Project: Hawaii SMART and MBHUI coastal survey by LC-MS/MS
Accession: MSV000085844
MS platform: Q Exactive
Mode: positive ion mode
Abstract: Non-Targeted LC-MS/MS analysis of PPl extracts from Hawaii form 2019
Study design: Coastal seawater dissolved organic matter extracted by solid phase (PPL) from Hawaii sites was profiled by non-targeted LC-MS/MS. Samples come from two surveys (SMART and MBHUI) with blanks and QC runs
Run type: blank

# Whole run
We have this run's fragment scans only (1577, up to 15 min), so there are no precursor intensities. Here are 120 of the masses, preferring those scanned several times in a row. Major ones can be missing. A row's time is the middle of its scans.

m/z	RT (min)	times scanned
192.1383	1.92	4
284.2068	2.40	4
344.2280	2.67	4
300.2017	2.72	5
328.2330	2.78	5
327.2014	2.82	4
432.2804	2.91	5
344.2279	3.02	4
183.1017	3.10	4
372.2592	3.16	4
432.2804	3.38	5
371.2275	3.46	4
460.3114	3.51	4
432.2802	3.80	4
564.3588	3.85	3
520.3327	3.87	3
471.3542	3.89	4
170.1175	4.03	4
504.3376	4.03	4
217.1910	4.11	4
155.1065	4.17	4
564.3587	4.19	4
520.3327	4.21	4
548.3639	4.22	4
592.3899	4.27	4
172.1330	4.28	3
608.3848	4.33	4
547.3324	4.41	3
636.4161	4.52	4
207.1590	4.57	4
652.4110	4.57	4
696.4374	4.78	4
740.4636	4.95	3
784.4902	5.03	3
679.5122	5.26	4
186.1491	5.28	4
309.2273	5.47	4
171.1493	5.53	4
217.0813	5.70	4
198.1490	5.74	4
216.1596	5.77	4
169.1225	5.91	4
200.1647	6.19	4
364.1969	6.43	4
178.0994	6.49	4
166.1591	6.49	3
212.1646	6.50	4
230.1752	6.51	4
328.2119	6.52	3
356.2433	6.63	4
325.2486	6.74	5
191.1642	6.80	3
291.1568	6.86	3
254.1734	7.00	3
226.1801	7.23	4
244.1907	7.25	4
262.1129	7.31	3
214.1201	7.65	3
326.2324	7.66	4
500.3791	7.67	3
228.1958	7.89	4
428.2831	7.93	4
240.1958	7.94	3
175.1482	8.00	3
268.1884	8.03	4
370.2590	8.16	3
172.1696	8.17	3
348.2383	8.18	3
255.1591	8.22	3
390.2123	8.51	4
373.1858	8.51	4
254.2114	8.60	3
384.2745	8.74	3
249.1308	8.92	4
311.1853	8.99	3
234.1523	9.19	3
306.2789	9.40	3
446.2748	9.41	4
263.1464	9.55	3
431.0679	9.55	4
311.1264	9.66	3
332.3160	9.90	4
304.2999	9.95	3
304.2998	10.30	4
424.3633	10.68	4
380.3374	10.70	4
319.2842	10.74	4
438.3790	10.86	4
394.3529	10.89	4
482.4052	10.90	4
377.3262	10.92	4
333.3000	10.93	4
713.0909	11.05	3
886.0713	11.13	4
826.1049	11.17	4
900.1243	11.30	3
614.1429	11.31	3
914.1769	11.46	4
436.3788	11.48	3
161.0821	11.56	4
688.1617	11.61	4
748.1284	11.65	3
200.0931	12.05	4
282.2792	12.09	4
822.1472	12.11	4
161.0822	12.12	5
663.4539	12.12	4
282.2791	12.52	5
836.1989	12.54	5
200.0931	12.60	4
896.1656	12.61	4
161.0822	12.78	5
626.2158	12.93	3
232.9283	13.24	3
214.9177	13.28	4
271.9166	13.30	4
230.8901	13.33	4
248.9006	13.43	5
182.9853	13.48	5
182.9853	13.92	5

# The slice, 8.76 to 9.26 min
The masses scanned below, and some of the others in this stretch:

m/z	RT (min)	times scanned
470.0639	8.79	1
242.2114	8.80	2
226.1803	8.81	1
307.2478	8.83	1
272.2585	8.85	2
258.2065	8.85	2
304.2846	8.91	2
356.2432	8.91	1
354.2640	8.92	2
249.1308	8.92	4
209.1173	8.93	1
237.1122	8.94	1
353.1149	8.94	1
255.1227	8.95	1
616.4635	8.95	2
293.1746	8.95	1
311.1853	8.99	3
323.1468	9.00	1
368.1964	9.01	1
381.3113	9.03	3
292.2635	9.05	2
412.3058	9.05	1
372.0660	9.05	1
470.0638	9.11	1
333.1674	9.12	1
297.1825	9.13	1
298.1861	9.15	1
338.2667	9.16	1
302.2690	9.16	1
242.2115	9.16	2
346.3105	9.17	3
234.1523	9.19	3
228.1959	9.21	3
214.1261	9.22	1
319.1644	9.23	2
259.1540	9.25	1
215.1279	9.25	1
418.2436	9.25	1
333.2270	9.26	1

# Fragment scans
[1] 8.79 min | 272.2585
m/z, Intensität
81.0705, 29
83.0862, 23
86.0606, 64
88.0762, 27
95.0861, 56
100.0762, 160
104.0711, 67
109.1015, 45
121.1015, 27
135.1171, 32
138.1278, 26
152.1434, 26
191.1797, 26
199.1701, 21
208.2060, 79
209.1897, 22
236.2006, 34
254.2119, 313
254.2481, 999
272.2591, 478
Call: Likely formula C16H33NO2 ([M+H]+, ion C16H34NO2+).
Annotated peaks:
- 272.2591 = precursor
- 254.2481 = C16H32NO+ loss of H2O
- 208.2060 = C14H26N+
- 109.1015 = C8H13+
- 104.0711 = C4H10NO2+ loss of C12H24
- 100.0762 = C5H10NO+ loss of C11H24O
- 95.0861 = C7H11+
- 86.0606 = C4H8NO+ loss of C12H26O

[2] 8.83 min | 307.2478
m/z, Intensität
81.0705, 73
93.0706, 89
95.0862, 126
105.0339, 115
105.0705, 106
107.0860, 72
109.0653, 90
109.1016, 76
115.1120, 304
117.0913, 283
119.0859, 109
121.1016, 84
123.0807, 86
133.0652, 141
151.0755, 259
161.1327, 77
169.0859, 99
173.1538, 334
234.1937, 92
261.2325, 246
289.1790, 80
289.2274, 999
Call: The ion is C16H35O5+. A better scan would help confirm this.

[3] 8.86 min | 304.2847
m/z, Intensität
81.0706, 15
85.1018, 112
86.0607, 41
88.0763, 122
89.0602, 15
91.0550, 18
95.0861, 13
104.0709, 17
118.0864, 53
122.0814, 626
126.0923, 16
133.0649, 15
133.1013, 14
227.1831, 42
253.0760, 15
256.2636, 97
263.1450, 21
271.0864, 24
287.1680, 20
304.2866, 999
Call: Likely formula C17H37NO3 ([M+H]+, ion C17H38NO3+).
Annotated peaks:
- 304.2866 = precursor
- 256.2636 = C16H34NO+ loss of CH4O2
- 122.0814 = C4H12NO3+ loss of C13H26
- 118.0864 = C5H12NO2+ loss of C12H26O
- 88.0763 = C4H10NO+
- 86.0607 = C4H8NO+
- 85.1018 = C6H13+
Candidates for C17H37NO3 [M+H]+, with the chance of each:
- N,N-bis(2-hydroxyethyl)tridecan-1-amine oxide, CCCCCCCCCCCCC[N+]([O-])(CCO)CCO (46%)
- none of these (54%)

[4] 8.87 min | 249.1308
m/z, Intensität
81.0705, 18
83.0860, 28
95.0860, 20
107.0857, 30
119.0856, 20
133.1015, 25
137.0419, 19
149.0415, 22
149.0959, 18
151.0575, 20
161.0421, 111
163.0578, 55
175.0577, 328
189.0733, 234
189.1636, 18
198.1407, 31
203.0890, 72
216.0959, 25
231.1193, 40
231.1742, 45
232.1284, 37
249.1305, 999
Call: The ion is C15H21OS+.
Annotated peaks:
- 249.1305 = precursor
- 232.1284 = C15H20S+•
- 203.0890 = C13H15S+ loss of C2H6O
- 189.1636 = C14H21+ loss of COS
- 189.0733 = C12H13S+ loss of C3H8O
- 175.0577 = C11H11S+ loss of C4H10O
- 163.0578 = C10H11S+ loss of C5H10O
- 161.0421 = C10H9S+ loss of C5H12O
- 151.0575 = C9H11S+ loss of C6H10O
- 149.0959 = C10H13O+ loss of C5H8S
- 137.0419 = C8H9S+ loss of C7H12O
- 133.1015 = C10H13+ loss of C5H8OS
- 119.0856 = C9H11+ loss of C6H10OS
- 107.0857 = C8H11+ loss of C7H10OS
- 95.0860 = C7H11+ loss of C8H10OS
- 83.0860 = C6H11+ loss of C9H10OS
- 81.0705 = C6H9+ loss of C9H12OS

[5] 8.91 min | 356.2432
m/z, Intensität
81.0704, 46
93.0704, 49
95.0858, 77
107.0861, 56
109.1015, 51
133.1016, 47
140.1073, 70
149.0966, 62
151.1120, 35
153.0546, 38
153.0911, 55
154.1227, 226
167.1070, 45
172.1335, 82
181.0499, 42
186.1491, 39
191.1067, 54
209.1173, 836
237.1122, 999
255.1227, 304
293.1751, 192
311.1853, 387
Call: Tentative composition C19H34NO5+.
Annotated peaks:
- 293.1751 = C17H25O4+
- 255.1227 = C13H19O5+ loss of C6H15N
- 209.1173 = C12H17O3+ loss of C7H17NO2
- 191.1067 = C12H15O2+
- 181.0499 = C9H9O4+
- 172.1335 = C9H18NO2+ loss of C10H16O3
- 167.1070 = C10H15O2+ loss of C9H19NO3
- 154.1227 = C9H16NO+
- 153.0911 = C9H13O2+
- 149.0966 = C10H13O+
- 133.1016 = C10H13+
- 109.1015 = C8H13+
- 107.0861 = C8H11+
- 95.0858 = C7H11+
- 93.0704 = C7H9+
- 81.0704 = C6H9+

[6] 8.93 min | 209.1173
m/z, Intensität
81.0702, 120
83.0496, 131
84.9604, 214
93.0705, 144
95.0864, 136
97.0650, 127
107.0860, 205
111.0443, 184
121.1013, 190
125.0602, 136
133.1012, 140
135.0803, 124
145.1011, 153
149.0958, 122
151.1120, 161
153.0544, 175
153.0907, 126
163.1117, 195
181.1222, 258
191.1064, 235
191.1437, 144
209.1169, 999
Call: The ion is C12H17O3+.
Annotated peaks:
- 209.1169 = precursor
- 191.1064 = C12H15O2+ loss of H2O
- 181.1222 = C11H17O2+ loss of CO
- 163.1117 = C11H15O+ loss of CH2O2
- 153.0907 = C9H13O2+ loss of C3H4O
- 153.0544 = C8H9O3+ loss of C4H8
- 151.1120 = C10H15O+ loss of C2H2O2
- 149.0958 = C10H13O+ loss of C2H4O2
- 145.1011 = C11H13+ loss of CH2O2 + H2O
- 135.0803 = C9H11O+ loss of C3H6O2
- 133.1012 = C10H13+ loss of C2H4O3
- 125.0602 = C7H9O2+ loss of C5H8O
- 121.1013 = C9H13+ loss of C3H4O3
- 111.0443 = C6H7O2+ loss of C6H10O
- 107.0860 = C8H11+ loss of C4H6O3
- 97.0650 = C6H9O+ loss of C6H8O2
- 95.0864 = C7H11+ loss of C5H6O3
- 93.0705 = C7H9+ loss of C5H8O3
- 83.0496 = C5H7O+ loss of C7H10O2
- 81.0702 = C6H9+ loss of C6H8O3

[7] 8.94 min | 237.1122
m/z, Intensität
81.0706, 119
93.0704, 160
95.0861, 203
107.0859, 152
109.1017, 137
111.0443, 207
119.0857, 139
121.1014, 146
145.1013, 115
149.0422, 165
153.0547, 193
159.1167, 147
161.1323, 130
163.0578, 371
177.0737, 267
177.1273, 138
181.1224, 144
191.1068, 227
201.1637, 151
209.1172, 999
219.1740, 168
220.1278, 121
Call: The ion is C13H17O4+.
Annotated peaks:
- 209.1172 = C12H17O3+ loss of CO
- 191.1068 = C12H15O2+ loss of CH2O2
- 181.1224 = C11H17O2+ loss of C2O2
- 159.1167 = C12H15+ loss of CH2O4
- 153.0547 = C8H9O3+ loss of C5H8O
- 145.1013 = C11H13+ loss of C2H4O4
- 121.1014 = C9H13+ loss of C4H4O4
- 119.0857 = C9H11+ loss of C4H6O4
- 111.0443 = C6H7O2+ loss of C7H10O2
- 109.1017 = C8H13+ loss of C5H4O4
- 107.0859 = C8H11+ loss of C5H6O4
- 95.0861 = C7H11+ loss of C6H6O4
- 93.0704 = C7H9+ loss of C6H8O4
- 81.0706 = C6H9+ loss of C7H8O4
Candidates for C13H16O4 [M+H]+, with the chance of each:
- CC1(C)CC(=O)C2=C(C1)OC1OC(=O)CC21C (11%)
- CC1(C)CC(=O)C2=C(C1)OC1(CCC(=O)O1)C2 (6%)
- none of these (83%)

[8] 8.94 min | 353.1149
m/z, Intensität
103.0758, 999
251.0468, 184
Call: Likely formula C17H21O6P ([M+H]+, ion C17H22O6P+). Class: Organic phosphoric acids and derivatives.
Annotated peaks:
- 251.0468 = C12H12O4P+ loss of C5H10O2
- 103.0758 = C5H11O2+
Candidates for C17H21O6P [M+H]+, with the chance of each:
- COCCOCCOP(=O)(Oc1ccccc1)Oc1ccccc1 (in silico) (18%)
- none of these (82%)

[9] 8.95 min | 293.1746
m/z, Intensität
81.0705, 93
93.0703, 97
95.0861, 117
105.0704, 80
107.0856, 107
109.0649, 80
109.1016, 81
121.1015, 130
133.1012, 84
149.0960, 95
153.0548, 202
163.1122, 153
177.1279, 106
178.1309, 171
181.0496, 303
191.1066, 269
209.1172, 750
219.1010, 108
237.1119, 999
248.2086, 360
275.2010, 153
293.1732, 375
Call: The ion is C17H25O4+.
Annotated peaks:
- 293.1732 = precursor
- 209.1172 = C12H17O3+ loss of C5H8O
- 191.1066 = C12H15O2+ loss of C5H10O2
- 181.0496 = C9H9O4+ loss of C8H16
- 177.1279 = C12H17O+ loss of C5H8O3
- 163.1122 = C11H15O+ loss of C6H10O3
- 153.0548 = C8H9O3+ loss of C9H16O
- 149.0960 = C10H13O+ loss of C7H12O3
- 133.1012 = C10H13+ loss of C7H12O4
- 121.1015 = C9H13+ loss of C8H12O4
- 109.1016 = C8H13+ loss of C9H12O4
- 109.0649 = C7H9O+ loss of C10H16O3
- 107.0856 = C8H11+ loss of C9H14O4
- 105.0704 = C8H9+ loss of C9H16O4
- 95.0861 = C7H11+ loss of C10H14O4
- 93.0703 = C7H9+
- 81.0705 = C6H9+

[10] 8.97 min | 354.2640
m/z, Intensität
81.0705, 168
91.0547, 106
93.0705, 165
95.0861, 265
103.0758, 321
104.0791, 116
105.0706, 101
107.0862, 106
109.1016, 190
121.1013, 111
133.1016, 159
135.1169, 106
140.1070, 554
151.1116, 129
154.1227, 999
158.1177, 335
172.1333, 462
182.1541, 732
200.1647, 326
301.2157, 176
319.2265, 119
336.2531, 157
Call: The ion is C20H36NO4+.
Annotated peaks:
- 200.1647 = C11H22NO2+ loss of C9H14O2
- 182.1541 = C11H20NO+ loss of C9H16O3
- 172.1333 = C9H18NO2+ loss of C11H18O2
- 158.1177 = C8H16NO2+ loss of C12H20O2
- 154.1227 = C9H16NO+
- 151.1116 = C10H15O+
- 140.1070 = C8H14NO+
- 135.1169 = C10H15+
- 133.1016 = C10H13+
- 121.1013 = C9H13+
- 109.1016 = C8H13+
- 107.0862 = C8H11+
- 105.0706 = C8H9+
- 103.0758 = C5H11O2+
- 95.0861 = C7H11+
- 93.0705 = C7H9+
- 91.0547 = C7H7+
- 81.0705 = C6H9+

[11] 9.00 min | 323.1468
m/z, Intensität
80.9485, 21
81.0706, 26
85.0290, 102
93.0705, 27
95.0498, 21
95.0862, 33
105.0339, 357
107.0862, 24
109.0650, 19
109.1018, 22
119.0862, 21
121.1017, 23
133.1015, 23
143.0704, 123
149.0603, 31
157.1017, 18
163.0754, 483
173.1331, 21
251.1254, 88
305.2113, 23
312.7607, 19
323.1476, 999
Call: Tentative composition C15H24NaO6+.
Annotated peaks:
- 323.1476 = precursor
- 251.1254 = C12H20NaO4+ loss of C3H4O2
- 173.1331 = C13H17+
- 163.0754 = C10H11O2+
- 149.0603 = C9H9O2+
- 143.0704 = C7H11O3+ loss of C8H13NaO3
- 133.1015 = C10H13+ loss of C5H11NaO6
- 121.1017 = C9H13+
- 119.0862 = C9H11+
- 109.1018 = C8H13+
- 107.0862 = C8H11+
- 105.0339 = C7H5O+
- 95.0862 = C7H11+
- 95.0498 = C6H7O+
- 93.0705 = C7H9+
- 85.0290 = C4H5O2+
- 81.0706 = C6H9+

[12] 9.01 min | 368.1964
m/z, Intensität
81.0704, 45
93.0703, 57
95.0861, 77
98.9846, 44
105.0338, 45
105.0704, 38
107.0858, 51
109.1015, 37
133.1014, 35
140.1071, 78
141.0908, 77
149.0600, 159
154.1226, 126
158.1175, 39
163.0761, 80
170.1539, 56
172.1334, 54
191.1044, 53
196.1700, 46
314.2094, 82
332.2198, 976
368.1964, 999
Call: Neutral losses: HCl to 332.2198. Small ions: 172.1334 C9H18NO2+, 140.1071 C8H14NO+, 107.0858 C8H11+, 95.0861 C7H11+, 93.0703 C7H9+.

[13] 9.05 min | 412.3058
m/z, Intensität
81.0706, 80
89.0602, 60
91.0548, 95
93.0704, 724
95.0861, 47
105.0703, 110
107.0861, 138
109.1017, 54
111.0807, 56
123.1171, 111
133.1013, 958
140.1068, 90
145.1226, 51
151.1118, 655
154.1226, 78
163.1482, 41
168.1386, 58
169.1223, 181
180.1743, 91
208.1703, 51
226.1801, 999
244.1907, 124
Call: Likely formula C23H41NO5 ([M+H]+, ion C23H42NO5+).
Annotated peaks:
- 244.1907 = C13H26NO3+ loss of C10H16O2
- 226.1801 = C13H24NO2+ loss of C10H18O3
- 208.1703 = C13H22NO+
- 169.1223 = C10H17O2+
- 168.1386 = C10H18NO+
- 163.1482 = C12H19+
- 154.1226 = C9H16NO+
- 151.1118 = C10H15O+
- 145.1226 = C8H17O2+
- 140.1068 = C8H14NO+
- 133.1013 = C10H13+
- 123.1171 = C9H15+
- 111.0807 = C7H11O+
- 109.1017 = C8H13+
- 107.0861 = C8H11+
- 105.0703 = C8H9+
- 95.0861 = C7H11+
- 93.0704 = C7H9+
- 91.0548 = C7H7+
- 81.0706 = C6H9+

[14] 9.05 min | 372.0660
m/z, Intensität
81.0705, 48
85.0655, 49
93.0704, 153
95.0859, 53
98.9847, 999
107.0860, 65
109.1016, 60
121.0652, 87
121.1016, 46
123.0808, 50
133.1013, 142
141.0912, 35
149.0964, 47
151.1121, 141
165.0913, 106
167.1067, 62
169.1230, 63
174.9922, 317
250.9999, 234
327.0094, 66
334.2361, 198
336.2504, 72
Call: Small ions: 169.1230 C10H17O2+, 151.1121 C10H15O+, 133.1013 C10H13+, 123.0808 C8H11O+, 121.0652 C8H9O+, 109.1016 C8H13+, 107.0860 C8H11+, 95.0859 C7H11+, 93.0704 C7H9+.

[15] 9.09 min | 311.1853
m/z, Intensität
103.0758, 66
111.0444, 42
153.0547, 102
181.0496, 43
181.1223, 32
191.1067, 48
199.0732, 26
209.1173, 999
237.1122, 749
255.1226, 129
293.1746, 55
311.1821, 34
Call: Likely formula C17H26O5 ([M+H]+, ion C17H27O5+).
Annotated peaks:
- 255.1226 = C13H19O5+ loss of C4H8
- 237.1122 = C13H17O4+ loss of C4H10O
- 209.1173 = C12H17O3+ loss of C5H10O2
- 191.1067 = C12H15O2+ loss of C5H12O3
- 181.0496 = C9H9O4+ loss of C8H18O
- 153.0547 = C8H9O3+ loss of C9H18O2
- 111.0444 = C6H7O2+
- 103.0758 = C5H11O2+

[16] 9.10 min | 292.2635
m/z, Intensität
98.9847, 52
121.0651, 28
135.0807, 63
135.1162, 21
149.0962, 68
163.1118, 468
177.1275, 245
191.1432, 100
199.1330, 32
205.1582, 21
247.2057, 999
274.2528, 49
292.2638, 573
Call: The ion is C19H34NO+. Class: Benzene and substituted derivatives.
Annotated peaks:
- 292.2638 = precursor
- 247.2057 = C17H27O+ loss of C2H7N
- 191.1432 = C13H19O+ loss of C6H15N
- 177.1275 = C12H17O+ loss of C7H17N
- 163.1118 = C11H15O+ loss of C8H19N
- 149.0962 = C10H13O+ loss of C9H21N
- 135.0807 = C9H11O+ loss of C10H23N

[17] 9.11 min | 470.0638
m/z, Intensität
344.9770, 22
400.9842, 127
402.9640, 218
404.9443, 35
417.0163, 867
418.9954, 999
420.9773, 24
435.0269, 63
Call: Ranked ion formulas (unconfirmed): C23H17ClNO8+, score 0.14.

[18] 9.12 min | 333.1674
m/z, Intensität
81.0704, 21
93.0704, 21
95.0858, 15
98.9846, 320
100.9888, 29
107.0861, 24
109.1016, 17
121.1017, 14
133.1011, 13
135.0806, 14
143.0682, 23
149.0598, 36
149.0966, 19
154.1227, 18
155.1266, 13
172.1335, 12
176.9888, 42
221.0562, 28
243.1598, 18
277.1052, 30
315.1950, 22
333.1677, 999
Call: Small ions: 149.0966 C10H13O+, 109.1016 C8H13+, 107.0861 C8H11+, 93.0704 C7H9+, 81.0704 C6H9+.

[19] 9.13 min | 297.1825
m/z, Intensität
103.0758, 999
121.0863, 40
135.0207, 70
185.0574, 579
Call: Small ions: 103.0758 C5H11O2+. Ranked ion formulas (unconfirmed): C13H30O5P+, score 0.44.

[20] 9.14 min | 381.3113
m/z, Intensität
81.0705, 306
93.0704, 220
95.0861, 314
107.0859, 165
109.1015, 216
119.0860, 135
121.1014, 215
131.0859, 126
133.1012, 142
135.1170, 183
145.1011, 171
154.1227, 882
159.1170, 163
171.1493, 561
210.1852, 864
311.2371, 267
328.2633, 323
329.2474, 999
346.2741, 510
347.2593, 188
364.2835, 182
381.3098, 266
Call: Tentative composition C22H41N2O3+.
Annotated peaks:
- 381.3098 = precursor
- 346.2741 = C22H36NO2+ loss of H2O + NH3
- 210.1852 = C13H24NO+ loss of C9H17NO2
- 171.1493 = C9H19N2O+
- 159.1170 = C12H15+
- 154.1227 = C9H16NO+
- 145.1011 = C11H13+
- 135.1170 = C10H15+
- 133.1012 = C10H13+
- 131.0859 = C10H11+
- 121.1014 = C9H13+
- 119.0860 = C9H11+
- 109.1015 = C8H13+
- 107.0859 = C8H11+
- 95.0861 = C7H11+
- 93.0704 = C7H9+
- 81.0705 = C6H9+

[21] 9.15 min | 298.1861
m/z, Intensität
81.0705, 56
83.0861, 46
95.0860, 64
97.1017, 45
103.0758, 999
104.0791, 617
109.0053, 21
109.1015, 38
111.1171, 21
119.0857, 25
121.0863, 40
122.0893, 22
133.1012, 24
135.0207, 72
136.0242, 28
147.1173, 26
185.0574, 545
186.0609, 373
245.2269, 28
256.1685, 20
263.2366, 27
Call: Small ions: 103.0758 C5H11O2+, 95.0860 C7H11+, 81.0705 C6H9+.

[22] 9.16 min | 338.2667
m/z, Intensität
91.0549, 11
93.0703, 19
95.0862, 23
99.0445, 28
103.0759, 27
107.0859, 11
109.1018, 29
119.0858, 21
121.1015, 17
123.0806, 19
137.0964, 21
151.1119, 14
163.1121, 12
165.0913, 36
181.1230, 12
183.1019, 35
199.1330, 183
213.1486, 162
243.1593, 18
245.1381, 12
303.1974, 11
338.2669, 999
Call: Small ions: 137.0964 C9H13O+, 123.0806 C8H11O+, 121.1015 C9H13+, 119.0858 C9H11+, 109.1018 C8H13+, 107.0859 C8H11+, 103.0759 C5H11O2+, 99.0445 C5H7O2+, 95.0862 C7H11+, 93.0703 C7H9+, 91.0549 C7H7+.

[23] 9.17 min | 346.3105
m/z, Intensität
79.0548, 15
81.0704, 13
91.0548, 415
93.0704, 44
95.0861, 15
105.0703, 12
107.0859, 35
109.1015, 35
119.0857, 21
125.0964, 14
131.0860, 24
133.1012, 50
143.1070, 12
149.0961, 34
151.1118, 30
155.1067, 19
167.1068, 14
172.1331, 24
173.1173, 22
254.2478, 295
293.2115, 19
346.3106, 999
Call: Likely formula C23H40NO ([M]+, ion C23H40NO+). Class: Benzene and substituted derivatives.
Annotated peaks:
- 346.3106 = precursor
- 254.2478 = C16H32NO+ loss of C7H8
- 151.1118 = C10H15O+ loss of C13H25N
- 149.0961 = C10H13O+ loss of C13H27N
- 133.1012 = C10H13+
- 131.0860 = C10H11+
- 119.0857 = C9H11+
- 109.1015 = C8H13+
- 107.0859 = C8H11+
- 93.0704 = C7H9+
- 91.0548 = C7H7+
Candidates for C23H40NO [M]+, with the chance of each:
- CC(=O)CCCCCCCCCCCC[N+](C)(C)Cc1ccccc1 (6%)
- CCCCCCCCCCCC(=O)CC[N+](C)(C)Cc1ccccc1 (in silico) (4%)
- CCCCCCCCC(=O)CCCCC[N+](C)(C)Cc1ccccc1 (in silico) (3%)
- none of these (87%)

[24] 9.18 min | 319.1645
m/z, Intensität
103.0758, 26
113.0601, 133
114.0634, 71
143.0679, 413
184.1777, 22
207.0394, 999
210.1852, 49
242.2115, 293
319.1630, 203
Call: Small ions: 113.0601 C6H9O2+. Ranked ion formulas (unconfirmed): C13H29NaO5P+, score 0.22.

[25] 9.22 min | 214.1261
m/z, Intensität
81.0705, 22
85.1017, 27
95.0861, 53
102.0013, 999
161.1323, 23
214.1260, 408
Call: Octhilinone, CCCCCCCCn1sccc1=O; C11H19NOS, [M+H]+. No standard was run.
Annotated peaks:
- 214.1260 = precursor
- 102.0013 = C3H4NOS+ loss of C8H16
- 95.0861 = C7H11+ loss of C4H9NOS
Candidates for C11H19NOS [M+H]+, with the chance of each:
- Octhilinone, CCCCCCCCn1sccc1=O (94%)
- none of these (6%)

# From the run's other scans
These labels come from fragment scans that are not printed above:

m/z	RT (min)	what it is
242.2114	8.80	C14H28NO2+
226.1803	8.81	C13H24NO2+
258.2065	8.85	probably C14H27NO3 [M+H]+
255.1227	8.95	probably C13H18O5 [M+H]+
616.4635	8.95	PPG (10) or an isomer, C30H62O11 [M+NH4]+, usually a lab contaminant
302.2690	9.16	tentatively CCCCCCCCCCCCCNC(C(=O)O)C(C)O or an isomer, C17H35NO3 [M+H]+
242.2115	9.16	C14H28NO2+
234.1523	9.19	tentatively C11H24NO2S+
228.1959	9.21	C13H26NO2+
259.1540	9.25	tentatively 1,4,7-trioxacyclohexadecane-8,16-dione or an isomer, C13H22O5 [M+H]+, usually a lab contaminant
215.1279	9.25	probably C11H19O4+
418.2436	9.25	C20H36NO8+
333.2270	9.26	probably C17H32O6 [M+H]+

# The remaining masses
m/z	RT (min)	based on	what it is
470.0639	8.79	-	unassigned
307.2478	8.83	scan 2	probably C16H35O5+
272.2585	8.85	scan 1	probably C16H33NO2 [M+H]+
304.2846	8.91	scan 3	probably C17H37NO3 [M+H]+
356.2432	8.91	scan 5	tentatively C19H34NO5+
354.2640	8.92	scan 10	C20H36NO4+
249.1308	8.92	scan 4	C15H21OS+
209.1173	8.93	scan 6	C12H17O3+
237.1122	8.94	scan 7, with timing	probably [M+H-H2O]+ of the molecule that gives 255.1227 (C13H18O5)
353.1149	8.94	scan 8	probably C17H21O6P [M+H]+
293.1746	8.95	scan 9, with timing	probably [M+H-H2O]+ of the molecule that gives 311.1853 (C17H26O5)
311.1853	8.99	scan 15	probably C17H26O5 [M+H]+
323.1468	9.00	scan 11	tentatively C15H24NaO6+
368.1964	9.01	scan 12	unassigned
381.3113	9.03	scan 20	tentatively C22H41N2O3+
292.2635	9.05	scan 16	C19H34NO+
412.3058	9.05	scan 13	probably C23H41NO5 [M+H]+
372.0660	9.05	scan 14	unassigned
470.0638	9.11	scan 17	unassigned
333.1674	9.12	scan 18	unassigned
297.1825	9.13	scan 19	unassigned
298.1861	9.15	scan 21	unassigned
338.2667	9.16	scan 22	unassigned
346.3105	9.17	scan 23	probably C23H40NO [M]+
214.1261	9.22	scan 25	Octhilinone, C11H19NOS [M+H]+, usually a lab contaminant
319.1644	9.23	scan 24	unassigned

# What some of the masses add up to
- At 8.95 min, 2 masses probably come from one molecule, C13H18O5: 255.1227 [M+H]+ and 237.1122 [M+H-H2O]+.
- At 8.99 min, 2 masses probably come from one molecule, C17H26O5: 311.1853 [M+H]+ and 293.1746 [M+H-H2O]+.